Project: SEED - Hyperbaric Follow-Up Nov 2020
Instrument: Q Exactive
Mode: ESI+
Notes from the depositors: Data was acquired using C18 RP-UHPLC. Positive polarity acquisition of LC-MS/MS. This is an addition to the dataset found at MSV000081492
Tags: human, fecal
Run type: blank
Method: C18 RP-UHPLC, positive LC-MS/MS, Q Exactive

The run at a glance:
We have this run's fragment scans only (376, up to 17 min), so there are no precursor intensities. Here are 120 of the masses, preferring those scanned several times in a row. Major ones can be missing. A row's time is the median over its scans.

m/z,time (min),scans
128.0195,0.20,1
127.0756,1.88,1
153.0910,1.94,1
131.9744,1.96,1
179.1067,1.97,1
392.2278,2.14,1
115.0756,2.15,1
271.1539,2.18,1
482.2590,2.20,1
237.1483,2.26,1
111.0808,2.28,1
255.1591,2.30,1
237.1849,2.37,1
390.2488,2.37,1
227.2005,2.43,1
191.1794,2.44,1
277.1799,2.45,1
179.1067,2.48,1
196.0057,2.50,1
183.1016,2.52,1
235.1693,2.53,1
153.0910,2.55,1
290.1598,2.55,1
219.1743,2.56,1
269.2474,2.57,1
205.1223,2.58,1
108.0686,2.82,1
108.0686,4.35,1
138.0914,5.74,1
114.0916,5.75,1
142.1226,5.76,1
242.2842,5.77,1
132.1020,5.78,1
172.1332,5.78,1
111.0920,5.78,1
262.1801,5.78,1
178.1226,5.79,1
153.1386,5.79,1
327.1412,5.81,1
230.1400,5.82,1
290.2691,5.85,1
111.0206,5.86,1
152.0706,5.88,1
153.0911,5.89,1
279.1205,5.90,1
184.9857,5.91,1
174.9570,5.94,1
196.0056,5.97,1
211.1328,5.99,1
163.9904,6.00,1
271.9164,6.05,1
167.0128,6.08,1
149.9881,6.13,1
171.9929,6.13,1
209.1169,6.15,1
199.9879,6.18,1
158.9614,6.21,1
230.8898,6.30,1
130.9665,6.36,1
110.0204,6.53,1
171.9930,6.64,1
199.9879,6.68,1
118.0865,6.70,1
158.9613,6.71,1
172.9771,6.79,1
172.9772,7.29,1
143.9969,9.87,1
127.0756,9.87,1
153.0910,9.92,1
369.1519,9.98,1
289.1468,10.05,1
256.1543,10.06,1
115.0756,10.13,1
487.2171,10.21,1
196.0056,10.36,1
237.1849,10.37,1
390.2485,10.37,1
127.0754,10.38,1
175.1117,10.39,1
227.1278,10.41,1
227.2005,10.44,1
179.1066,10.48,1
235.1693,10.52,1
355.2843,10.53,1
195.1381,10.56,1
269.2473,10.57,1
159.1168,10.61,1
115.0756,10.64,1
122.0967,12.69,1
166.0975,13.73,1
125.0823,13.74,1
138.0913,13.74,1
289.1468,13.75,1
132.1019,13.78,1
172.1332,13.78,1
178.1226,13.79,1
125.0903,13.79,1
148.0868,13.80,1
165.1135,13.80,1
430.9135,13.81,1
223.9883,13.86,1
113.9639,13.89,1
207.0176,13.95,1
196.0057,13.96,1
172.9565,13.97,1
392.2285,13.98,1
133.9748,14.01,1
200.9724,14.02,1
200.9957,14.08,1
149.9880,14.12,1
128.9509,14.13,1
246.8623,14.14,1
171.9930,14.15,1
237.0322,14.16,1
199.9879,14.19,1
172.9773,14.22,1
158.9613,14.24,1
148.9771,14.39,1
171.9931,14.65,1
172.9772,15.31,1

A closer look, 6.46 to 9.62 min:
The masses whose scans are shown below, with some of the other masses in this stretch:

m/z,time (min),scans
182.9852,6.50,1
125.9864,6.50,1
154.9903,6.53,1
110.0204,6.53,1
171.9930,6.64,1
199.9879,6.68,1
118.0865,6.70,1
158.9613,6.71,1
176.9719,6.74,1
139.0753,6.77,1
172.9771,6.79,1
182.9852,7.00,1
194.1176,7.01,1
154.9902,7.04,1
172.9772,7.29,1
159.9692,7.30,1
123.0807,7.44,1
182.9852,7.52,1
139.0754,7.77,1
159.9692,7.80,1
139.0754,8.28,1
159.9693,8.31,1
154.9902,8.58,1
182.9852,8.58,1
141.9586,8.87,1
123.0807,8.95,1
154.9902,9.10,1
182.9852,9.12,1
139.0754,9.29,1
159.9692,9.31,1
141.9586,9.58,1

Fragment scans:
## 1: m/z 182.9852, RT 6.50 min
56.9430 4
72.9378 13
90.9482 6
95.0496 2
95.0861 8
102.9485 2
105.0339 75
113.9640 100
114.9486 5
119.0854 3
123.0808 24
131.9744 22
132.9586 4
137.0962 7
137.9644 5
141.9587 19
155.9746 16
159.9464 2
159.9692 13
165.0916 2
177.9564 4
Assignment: Likely iron adduct ion: FeC5H7N2O2+. Confidence 0.71.

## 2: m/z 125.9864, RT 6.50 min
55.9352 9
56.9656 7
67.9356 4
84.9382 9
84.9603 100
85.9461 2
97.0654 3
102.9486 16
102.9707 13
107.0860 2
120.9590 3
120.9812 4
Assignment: Reads as inorganic or metal-containing ion. Confidence 0.80.

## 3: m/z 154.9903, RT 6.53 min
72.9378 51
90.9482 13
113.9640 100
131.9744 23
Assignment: Reads as inorganic or metal-containing ion. Confidence 0.80.

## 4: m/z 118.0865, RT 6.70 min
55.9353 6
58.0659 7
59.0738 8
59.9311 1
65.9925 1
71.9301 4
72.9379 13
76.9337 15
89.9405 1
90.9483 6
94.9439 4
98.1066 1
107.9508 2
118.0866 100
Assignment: Ion formula probably C5H12NO2+.

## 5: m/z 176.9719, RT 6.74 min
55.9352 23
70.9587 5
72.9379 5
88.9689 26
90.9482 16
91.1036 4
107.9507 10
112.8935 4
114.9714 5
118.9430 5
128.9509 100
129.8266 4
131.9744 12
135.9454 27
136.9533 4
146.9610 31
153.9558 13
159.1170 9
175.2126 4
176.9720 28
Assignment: Reads as inorganic or metal-containing ion. Confidence 0.80.

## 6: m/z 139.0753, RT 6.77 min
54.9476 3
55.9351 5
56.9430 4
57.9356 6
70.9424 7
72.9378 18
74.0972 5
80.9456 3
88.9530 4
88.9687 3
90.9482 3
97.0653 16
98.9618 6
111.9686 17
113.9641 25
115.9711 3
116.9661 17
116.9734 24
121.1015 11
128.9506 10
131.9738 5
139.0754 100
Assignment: Ion formula probably C8H11O2+. The call may need more than this one scan. Some main peaks are unassigned, so the spectrum may be mixed.

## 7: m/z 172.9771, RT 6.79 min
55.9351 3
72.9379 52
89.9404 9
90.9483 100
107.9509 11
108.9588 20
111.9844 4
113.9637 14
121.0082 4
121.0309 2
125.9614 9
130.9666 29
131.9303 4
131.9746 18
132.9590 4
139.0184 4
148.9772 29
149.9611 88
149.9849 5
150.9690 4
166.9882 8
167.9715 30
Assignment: Reads as inorganic or metal-containing ion. Confidence 0.80.

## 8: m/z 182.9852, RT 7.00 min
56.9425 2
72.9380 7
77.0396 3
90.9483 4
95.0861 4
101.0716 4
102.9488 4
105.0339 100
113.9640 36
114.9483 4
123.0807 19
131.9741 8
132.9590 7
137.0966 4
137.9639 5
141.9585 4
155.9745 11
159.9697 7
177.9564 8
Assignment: Likely iron adduct ion: FeC5H7N2O2+. Confidence 0.71.

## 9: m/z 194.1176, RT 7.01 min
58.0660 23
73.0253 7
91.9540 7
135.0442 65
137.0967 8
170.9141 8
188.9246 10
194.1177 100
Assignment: [M]+ of C11H16NO2; a weak lead is (4-carboxyphenyl)methyl-trimethylazanium, C[N+](C)(C)Cc1ccc(C(=O)O)cc1 or something close to it. Confidence 0.51.
Possible structures for C11H16NO2 [M]+ (probability):
  (4-carboxyphenyl)methyl-trimethylazanium, C[N+](C)(C)Cc1ccc(C(=O)O)cc1, p=0.38
  (3-carboxyphenyl)methyl-trimethylazanium, C[N+](C)(C)Cc1cccc(C(=O)O)c1, p=0.03
  something else, p=0.59
Fragment ions:
  58.0660 C3H8N+
  135.0442 C8H7O2+
  137.0967 C9H13O+
  194.1177 C11H16NO2+ precursor

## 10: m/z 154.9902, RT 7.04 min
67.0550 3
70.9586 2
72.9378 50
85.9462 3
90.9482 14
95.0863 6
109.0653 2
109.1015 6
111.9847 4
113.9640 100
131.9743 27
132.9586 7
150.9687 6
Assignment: Reads as inorganic or metal-containing ion. Confidence 0.80.

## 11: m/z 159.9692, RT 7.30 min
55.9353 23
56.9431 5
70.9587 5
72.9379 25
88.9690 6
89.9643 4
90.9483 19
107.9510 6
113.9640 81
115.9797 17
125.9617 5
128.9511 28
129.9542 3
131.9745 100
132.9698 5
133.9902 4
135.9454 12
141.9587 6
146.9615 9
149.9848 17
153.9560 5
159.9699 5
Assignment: Reads as inorganic or metal-containing ion. Confidence 0.80.

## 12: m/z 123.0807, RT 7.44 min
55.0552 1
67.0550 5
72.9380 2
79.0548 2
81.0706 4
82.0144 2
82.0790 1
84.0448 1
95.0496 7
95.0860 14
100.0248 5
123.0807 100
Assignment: Ion C8H11O+, likely [M+H]+ of C8H10O; structure open. Confidence 0.78.
Fragment ions:
  55.0552 C4H7+
  67.0550 C5H7+
  79.0548 C6H7+
  81.0706 C6H9+
  95.0496 C6H7O+
  95.0860 C7H11+
  123.0807 C8H11O+ precursor

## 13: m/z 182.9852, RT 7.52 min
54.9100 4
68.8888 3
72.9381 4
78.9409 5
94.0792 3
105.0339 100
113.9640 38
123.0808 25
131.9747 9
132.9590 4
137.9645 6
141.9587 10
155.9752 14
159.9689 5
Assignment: Likely iron adduct ion: FeC5H7N2O2+. Confidence 0.71.

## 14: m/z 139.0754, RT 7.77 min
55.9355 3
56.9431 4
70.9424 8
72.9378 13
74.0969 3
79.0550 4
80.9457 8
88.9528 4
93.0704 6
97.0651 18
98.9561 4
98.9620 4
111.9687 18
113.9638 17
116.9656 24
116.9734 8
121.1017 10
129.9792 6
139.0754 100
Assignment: Ion formula probably C8H11O2+. The call may need more than this one scan.

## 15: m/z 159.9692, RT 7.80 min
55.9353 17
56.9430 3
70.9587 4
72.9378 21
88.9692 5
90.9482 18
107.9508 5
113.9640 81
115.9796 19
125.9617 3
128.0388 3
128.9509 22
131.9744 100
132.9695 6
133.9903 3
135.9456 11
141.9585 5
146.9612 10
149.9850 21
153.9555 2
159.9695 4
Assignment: Reads as inorganic or metal-containing ion. Confidence 0.80.

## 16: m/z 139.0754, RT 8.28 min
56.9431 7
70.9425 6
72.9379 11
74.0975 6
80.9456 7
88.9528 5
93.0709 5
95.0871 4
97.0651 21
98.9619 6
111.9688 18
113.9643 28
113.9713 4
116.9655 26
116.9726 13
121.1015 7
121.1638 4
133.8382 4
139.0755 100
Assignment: Ion formula probably C8H11O2+. The call may need more than this one scan.

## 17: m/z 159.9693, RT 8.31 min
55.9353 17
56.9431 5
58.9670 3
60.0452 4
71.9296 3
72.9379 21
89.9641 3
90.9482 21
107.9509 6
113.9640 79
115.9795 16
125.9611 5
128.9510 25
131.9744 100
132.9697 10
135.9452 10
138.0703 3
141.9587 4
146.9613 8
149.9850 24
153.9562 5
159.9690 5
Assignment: Reads as inorganic or metal-containing ion. Confidence 0.80.

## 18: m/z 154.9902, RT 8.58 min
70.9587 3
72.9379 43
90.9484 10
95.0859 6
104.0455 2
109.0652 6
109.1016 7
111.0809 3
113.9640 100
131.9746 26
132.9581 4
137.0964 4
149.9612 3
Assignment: Reads as inorganic or metal-containing ion. Confidence 0.80.

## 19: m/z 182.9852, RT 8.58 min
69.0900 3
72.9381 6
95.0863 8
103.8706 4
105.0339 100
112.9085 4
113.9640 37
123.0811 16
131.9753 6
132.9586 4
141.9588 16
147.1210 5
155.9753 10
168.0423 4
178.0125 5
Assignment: Likely iron adduct ion: FeC5H7N2O2+. Confidence 0.71.

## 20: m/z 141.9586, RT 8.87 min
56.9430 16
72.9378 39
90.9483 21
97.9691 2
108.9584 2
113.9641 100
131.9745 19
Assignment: Reads as inorganic or metal-containing ion. Confidence 0.80.

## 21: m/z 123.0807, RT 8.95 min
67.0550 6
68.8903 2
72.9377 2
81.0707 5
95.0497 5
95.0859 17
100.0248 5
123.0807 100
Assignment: Ion C8H11O+, likely [M+H]+ of C8H10O; structure open. Confidence 0.78.
Possible structures for C8H10O [M+H]+ (probability):
  4-Ethylphenol, CCc1ccc(O)cc1, p=0.14
  2-Ethylphenol, CCc1ccccc1O, p=0.07
  3-Ethylphenol, CCc1cccc(O)c1, p=0.05
  something else, p=0.74
Fragment ions:
  67.0550 C5H7+
  81.0707 C6H9+
  95.0497 C6H7O+
  95.0859 C7H11+
  123.0807 C8H11O+ precursor

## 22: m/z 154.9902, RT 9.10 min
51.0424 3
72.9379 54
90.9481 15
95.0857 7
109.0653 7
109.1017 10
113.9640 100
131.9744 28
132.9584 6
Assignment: Reads as inorganic or metal-containing ion. Confidence 0.80.

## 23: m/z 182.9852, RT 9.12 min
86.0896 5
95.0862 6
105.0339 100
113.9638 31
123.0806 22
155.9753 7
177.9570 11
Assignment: Likely iron adduct ion: FeC5H7N2O2+. Confidence 0.71.

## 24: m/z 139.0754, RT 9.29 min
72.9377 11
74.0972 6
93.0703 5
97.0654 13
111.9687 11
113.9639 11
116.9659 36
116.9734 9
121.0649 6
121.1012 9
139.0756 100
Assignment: Ion formula probably C8H11O2+. The call may need more than this one scan.

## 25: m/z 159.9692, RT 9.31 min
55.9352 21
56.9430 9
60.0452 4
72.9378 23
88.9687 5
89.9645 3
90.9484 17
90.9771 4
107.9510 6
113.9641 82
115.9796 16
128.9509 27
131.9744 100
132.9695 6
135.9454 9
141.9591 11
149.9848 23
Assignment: Reads as inorganic or metal-containing ion. Confidence 0.80.

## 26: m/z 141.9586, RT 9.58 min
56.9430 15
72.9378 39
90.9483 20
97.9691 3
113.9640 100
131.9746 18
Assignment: Reads as inorganic or metal-containing ion. Confidence 0.80.

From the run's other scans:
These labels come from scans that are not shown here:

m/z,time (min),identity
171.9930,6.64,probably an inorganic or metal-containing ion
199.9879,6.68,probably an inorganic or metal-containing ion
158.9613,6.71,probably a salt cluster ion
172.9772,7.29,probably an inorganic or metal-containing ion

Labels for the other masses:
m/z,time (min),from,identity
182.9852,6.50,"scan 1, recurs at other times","probably an iron adduct ion (perhaps background, or a peak's tail)"
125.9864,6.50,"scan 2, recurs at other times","probably an inorganic or metal-containing ion (perhaps background, or a peak's tail)"
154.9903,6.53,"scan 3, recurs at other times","probably an inorganic or metal-containing ion (perhaps background, or a peak's tail)"
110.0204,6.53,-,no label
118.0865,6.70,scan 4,tentatively C5H12NO2+
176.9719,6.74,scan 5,probably an inorganic or metal-containing ion
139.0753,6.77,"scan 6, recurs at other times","tentatively C8H11O2+ (the spectrum may be mixed) (perhaps background, or a peak's tail)"
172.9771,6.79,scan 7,probably an inorganic or metal-containing ion
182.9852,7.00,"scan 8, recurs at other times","probably an iron adduct ion (perhaps background, or a peak's tail)"
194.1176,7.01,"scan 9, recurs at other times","tentatively (4-carboxyphenyl)methyl-trimethylazanium or an isomer, C11H16NO2 [M]+, usually a lab contaminant (perhaps background, or a peak's tail)"
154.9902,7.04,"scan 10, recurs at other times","probably an inorganic or metal-containing ion (perhaps background, or a peak's tail)"
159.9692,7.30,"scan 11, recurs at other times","probably an inorganic or metal-containing ion (perhaps background, or a peak's tail)"
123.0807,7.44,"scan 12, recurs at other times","probably C8H10O [M+H]+ (perhaps background, or a peak's tail)"
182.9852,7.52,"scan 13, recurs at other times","probably an iron adduct ion (perhaps background, or a peak's tail)"
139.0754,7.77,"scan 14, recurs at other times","tentatively C8H11O2+ (perhaps background, or a peak's tail)"
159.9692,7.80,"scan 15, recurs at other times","probably an inorganic or metal-containing ion (perhaps background, or a peak's tail)"
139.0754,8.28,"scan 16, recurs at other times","tentatively C8H11O2+ (perhaps background, or a peak's tail)"
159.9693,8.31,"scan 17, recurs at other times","probably an inorganic or metal-containing ion (perhaps background, or a peak's tail)"
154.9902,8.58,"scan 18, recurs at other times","probably an inorganic or metal-containing ion (perhaps background, or a peak's tail)"
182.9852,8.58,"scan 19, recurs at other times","probably an iron adduct ion (perhaps background, or a peak's tail)"
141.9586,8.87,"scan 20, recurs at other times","probably an inorganic or metal-containing ion (perhaps background, or a peak's tail)"
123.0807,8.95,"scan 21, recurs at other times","probably C8H10O [M+H]+ (perhaps background, or a peak's tail)"
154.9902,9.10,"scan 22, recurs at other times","probably an inorganic or metal-containing ion (perhaps background, or a peak's tail)"
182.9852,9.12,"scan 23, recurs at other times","probably an iron adduct ion (perhaps background, or a peak's tail)"
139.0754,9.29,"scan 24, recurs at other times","tentatively C8H11O2+ (perhaps background, or a peak's tail)"
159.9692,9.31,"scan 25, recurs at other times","probably an inorganic or metal-containing ion (perhaps background, or a peak's tail)"
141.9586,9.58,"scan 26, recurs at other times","probably an inorganic or metal-containing ion (perhaps background, or a peak's tail)"